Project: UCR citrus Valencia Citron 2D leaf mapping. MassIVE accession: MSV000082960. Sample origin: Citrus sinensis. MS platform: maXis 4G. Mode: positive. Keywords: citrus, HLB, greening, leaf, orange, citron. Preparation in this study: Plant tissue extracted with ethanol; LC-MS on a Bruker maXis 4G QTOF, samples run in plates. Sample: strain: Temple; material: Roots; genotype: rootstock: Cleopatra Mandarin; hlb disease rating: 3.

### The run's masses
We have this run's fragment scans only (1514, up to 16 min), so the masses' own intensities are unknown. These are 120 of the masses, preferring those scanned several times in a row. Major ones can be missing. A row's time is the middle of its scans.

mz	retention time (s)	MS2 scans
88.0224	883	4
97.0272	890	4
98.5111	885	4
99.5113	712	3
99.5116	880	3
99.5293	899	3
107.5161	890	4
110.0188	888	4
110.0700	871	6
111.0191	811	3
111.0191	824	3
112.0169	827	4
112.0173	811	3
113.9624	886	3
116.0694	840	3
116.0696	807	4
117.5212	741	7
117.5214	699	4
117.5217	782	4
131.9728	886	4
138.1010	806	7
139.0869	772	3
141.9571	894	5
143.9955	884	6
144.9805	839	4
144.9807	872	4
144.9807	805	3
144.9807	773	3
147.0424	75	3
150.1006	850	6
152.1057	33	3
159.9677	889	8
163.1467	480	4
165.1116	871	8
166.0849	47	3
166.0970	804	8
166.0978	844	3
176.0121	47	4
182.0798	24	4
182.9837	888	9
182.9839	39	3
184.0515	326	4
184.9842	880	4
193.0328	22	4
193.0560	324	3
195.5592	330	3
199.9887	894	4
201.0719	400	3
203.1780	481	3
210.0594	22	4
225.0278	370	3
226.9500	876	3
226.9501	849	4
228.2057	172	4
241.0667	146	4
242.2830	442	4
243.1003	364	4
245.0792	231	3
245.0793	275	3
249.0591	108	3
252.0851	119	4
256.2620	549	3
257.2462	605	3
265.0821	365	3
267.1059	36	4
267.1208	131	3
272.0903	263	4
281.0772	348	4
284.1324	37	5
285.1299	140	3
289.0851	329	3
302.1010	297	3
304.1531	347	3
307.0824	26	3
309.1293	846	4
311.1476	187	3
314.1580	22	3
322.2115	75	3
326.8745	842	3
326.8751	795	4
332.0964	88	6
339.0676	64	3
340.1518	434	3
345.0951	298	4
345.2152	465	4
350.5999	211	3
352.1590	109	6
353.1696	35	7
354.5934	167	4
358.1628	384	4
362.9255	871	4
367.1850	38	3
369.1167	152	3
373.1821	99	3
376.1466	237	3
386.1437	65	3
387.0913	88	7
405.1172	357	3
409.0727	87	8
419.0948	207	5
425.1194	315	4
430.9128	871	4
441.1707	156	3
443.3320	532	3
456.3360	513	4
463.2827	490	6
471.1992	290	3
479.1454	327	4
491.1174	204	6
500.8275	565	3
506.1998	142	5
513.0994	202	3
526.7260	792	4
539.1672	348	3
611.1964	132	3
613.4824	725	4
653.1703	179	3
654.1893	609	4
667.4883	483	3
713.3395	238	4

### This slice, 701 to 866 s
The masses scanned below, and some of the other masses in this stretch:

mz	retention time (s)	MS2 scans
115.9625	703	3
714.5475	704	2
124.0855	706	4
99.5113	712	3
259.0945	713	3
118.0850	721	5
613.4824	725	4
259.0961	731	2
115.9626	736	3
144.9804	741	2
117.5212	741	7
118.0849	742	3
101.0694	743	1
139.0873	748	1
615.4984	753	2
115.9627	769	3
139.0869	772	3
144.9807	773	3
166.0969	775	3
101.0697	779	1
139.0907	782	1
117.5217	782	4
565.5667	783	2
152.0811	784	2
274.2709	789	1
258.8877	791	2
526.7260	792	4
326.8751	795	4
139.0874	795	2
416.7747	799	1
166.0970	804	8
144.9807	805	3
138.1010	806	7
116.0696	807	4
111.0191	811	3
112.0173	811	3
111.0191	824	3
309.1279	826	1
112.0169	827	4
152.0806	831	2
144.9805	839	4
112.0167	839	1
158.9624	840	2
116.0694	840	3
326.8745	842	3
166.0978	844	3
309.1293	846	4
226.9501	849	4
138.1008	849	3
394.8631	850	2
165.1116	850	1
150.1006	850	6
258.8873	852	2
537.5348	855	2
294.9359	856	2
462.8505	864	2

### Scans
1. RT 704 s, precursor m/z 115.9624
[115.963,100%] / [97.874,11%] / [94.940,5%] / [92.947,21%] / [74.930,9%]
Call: Likely inorganic or metal-containing ion. A better scan would help confirm this.

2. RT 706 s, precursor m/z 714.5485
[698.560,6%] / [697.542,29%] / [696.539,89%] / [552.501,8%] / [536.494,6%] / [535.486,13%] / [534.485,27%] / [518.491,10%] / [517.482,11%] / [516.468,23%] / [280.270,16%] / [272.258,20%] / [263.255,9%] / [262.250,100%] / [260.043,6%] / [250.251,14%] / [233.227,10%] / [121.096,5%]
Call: A weak lead: HexCer 34:2;O3, C40H75NO9, [M+H]+.
Fragment ions:
- 696.539: C40H74NO8+ loss of H2O
- 534.485: C34H64NO3+ loss of C6H12O6
- 518.491: C34H64NO2+ loss of C6H12O7
- 272.258: C16H34NO2+
- 262.250: C18H32N+
- 250.251: C17H32N+

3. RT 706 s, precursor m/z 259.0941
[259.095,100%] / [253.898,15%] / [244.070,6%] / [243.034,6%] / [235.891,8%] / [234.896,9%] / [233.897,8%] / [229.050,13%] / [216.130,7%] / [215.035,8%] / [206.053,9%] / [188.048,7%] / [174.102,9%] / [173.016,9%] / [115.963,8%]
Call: The ion is C15H15O4+. A better scan would help confirm this.

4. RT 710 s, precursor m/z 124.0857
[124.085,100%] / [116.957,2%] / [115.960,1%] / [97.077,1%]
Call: The ion is C6H10N3+. A better scan would help confirm this.

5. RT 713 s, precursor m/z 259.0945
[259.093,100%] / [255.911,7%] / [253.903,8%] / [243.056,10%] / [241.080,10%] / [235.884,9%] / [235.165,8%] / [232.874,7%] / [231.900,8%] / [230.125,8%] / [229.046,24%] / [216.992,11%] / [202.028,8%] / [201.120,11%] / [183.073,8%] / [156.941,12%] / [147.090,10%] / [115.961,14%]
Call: Tentative composition C15H15O4+. A better scan would help confirm this.

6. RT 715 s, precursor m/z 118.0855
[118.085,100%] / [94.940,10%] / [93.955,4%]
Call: Tentative composition C5H12NO2+. A better scan would help confirm this.

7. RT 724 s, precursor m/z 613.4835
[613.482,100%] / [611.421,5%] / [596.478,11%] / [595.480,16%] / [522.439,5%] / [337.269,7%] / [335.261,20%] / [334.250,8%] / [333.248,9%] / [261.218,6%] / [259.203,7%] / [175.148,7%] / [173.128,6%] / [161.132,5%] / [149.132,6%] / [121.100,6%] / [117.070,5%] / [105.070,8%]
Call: Tentative composition C39H65O5+.

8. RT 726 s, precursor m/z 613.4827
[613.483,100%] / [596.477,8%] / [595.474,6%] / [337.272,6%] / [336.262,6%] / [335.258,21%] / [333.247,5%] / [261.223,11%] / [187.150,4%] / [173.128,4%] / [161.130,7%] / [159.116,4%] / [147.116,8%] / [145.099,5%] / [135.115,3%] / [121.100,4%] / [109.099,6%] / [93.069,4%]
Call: Likely formula C39H64O5 ([M+H]+, ion C39H65O5+).
Fragment ions:
- 613.483: precursor
- 337.272: C21H37O3+
- 335.258: C21H35O3+
- 161.130: C12H17+
- 159.116: C12H15+
- 147.116: C11H15+
- 145.099: C11H13+
- 135.115: C10H15+
- 121.100: C9H13+
- 109.099: C8H13+
- 93.069: C7H9+

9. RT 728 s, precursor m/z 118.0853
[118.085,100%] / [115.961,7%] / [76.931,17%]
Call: Tentative composition C5H12NO2+. A better scan would help confirm this.

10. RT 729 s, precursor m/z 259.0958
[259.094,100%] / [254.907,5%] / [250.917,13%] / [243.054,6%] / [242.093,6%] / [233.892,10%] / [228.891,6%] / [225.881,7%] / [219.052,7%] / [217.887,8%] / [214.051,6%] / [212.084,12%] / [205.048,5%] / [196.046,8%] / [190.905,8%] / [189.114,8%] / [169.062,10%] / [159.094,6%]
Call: The ion is C15H15O4+. A better scan would help confirm this.

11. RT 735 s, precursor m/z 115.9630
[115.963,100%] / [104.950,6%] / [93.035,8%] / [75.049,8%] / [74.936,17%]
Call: Likely inorganic or metal-containing ion. A better scan would help confirm this.

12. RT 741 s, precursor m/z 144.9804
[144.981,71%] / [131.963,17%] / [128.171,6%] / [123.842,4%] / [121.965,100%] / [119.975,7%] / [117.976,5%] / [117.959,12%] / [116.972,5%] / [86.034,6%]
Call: Tentative composition C2H7ClO3P+. A better scan would help confirm this. Much of the strong signal is not assigned to this ion.

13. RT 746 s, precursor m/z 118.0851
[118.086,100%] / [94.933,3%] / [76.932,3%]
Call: Tentative composition C5H12NO2+. A better scan would help confirm this.

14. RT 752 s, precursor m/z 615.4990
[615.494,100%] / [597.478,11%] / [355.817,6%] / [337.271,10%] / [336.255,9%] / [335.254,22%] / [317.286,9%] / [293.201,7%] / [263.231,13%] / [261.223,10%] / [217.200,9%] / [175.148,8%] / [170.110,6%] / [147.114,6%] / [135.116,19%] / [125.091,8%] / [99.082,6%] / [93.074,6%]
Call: The ion is C39H67O5+.

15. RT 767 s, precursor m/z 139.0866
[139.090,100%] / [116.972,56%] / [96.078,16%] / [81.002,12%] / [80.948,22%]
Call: Tentative composition C7H11N2O+.

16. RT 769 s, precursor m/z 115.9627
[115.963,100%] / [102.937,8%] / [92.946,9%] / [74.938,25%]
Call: Likely inorganic or metal-containing ion. A better scan would help confirm this.

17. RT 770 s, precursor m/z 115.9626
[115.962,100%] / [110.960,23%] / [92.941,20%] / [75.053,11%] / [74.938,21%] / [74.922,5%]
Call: Likely inorganic or metal-containing ion.

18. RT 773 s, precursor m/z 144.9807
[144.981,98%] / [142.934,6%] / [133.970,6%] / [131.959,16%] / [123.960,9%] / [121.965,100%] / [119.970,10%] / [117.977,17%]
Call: Tentative composition C2H7ClO3P+. A better scan would help confirm this. Much of the strong signal is not assigned to this ion.

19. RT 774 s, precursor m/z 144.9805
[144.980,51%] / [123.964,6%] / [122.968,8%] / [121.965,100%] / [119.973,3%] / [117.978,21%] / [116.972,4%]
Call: Likely inorganic or metal-containing ion.

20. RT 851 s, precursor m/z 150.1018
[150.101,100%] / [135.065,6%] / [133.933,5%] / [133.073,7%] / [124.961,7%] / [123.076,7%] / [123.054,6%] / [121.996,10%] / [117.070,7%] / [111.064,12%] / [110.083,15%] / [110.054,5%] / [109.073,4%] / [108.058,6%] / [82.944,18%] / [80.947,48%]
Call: Tentative composition C8H12N3+. A better scan would help confirm this.

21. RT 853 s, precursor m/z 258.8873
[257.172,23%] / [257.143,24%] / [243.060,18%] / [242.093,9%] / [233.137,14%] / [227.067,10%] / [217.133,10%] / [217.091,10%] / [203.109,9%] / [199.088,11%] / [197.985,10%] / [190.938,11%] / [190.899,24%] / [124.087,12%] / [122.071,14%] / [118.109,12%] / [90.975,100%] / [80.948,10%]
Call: Reads as salt cluster ion (CH5O4Cl2Na3K+). A better scan would help confirm this.

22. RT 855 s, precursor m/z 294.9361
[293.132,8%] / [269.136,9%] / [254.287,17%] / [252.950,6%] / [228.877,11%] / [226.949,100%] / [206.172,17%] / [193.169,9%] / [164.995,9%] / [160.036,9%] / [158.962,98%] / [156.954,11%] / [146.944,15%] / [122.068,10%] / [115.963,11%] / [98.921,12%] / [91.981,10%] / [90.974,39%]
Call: Likely salt cluster ion.

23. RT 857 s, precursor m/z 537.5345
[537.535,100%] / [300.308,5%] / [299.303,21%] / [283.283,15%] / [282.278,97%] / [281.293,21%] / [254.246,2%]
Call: Tentatively N-[2-(hexadecanoylamino)ethyl]hexadecanamide, CCCCCCCCCCCCCCCC(=O)NCCNC(=O)CCCCCCCCCCCCCCC or a related isomer (C34H68N2O2, [M+H]+). Likely class: Fatty Acyls.
Fragment ions:
- 537.535: precursor
- 299.303: C18H39N2O+
- 282.278: C18H36NO+
- 281.293: C18H37N2+

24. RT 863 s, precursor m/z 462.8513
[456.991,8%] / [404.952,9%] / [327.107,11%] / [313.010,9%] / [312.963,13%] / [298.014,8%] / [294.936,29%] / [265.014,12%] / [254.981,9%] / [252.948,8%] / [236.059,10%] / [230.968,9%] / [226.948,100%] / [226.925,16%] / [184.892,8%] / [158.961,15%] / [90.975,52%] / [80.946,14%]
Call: Likely inorganic or metal-containing ion. A better scan would help confirm this.

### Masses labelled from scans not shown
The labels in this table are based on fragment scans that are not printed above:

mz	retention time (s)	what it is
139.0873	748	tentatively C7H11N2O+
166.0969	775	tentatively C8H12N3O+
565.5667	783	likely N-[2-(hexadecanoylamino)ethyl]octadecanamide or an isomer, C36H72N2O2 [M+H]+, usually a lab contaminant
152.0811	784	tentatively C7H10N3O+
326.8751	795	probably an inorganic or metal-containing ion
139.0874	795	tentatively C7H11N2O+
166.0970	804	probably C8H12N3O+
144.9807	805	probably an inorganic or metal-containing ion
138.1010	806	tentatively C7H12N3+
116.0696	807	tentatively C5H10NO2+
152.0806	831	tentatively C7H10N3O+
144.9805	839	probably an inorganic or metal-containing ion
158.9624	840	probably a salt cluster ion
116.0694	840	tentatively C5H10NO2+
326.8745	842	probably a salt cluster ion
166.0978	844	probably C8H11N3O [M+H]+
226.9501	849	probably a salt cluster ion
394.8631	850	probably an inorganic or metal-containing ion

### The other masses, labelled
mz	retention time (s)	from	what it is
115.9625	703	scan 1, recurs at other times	probably an inorganic or metal-containing ion (perhaps background, or a peak's tail)
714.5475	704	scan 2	tentatively HexCer 34:2;O3, C40H75NO9 [M+H]+
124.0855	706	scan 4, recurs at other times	probably C6H10N3+ (perhaps background, or a peak's tail)
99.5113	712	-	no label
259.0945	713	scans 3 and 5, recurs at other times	probably C15H15O4+ (perhaps background, or a peak's tail)
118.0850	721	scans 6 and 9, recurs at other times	tentatively C5H12NO2+ (perhaps background, or a peak's tail)
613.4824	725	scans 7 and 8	probably C39H64O5 [M+H]+
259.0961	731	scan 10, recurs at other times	probably C15H15O4+ (perhaps background, or a peak's tail)
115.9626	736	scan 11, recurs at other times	probably an inorganic or metal-containing ion (perhaps background, or a peak's tail)
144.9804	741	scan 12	tentatively C2H7ClO3P+ (the spectrum may be mixed)
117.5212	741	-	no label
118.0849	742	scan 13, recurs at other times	tentatively C5H12NO2+ (perhaps background, or a peak's tail)
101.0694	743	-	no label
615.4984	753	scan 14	probably C39H67O5+
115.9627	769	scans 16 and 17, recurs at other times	probably an inorganic or metal-containing ion (perhaps background, or a peak's tail)
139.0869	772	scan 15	tentatively C7H11N2O+
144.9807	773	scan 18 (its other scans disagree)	tentatively C2H7ClO3P+ (the spectrum may be mixed)
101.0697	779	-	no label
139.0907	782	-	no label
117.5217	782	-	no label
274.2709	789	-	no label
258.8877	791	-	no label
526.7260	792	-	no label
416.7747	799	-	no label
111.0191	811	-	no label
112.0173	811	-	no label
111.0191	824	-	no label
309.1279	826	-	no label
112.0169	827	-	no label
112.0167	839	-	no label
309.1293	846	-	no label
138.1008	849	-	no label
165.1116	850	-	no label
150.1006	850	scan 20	tentatively C8H12N3+
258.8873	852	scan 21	probably a salt cluster ion
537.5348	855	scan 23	tentatively N-[2-(hexadecanoylamino)ethyl]hexadecanamide or an isomer, C34H68N2O2 [M+H]+, usually a lab contaminant
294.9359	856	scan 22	probably a salt cluster ion
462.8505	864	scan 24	probably an inorganic or metal-containing ion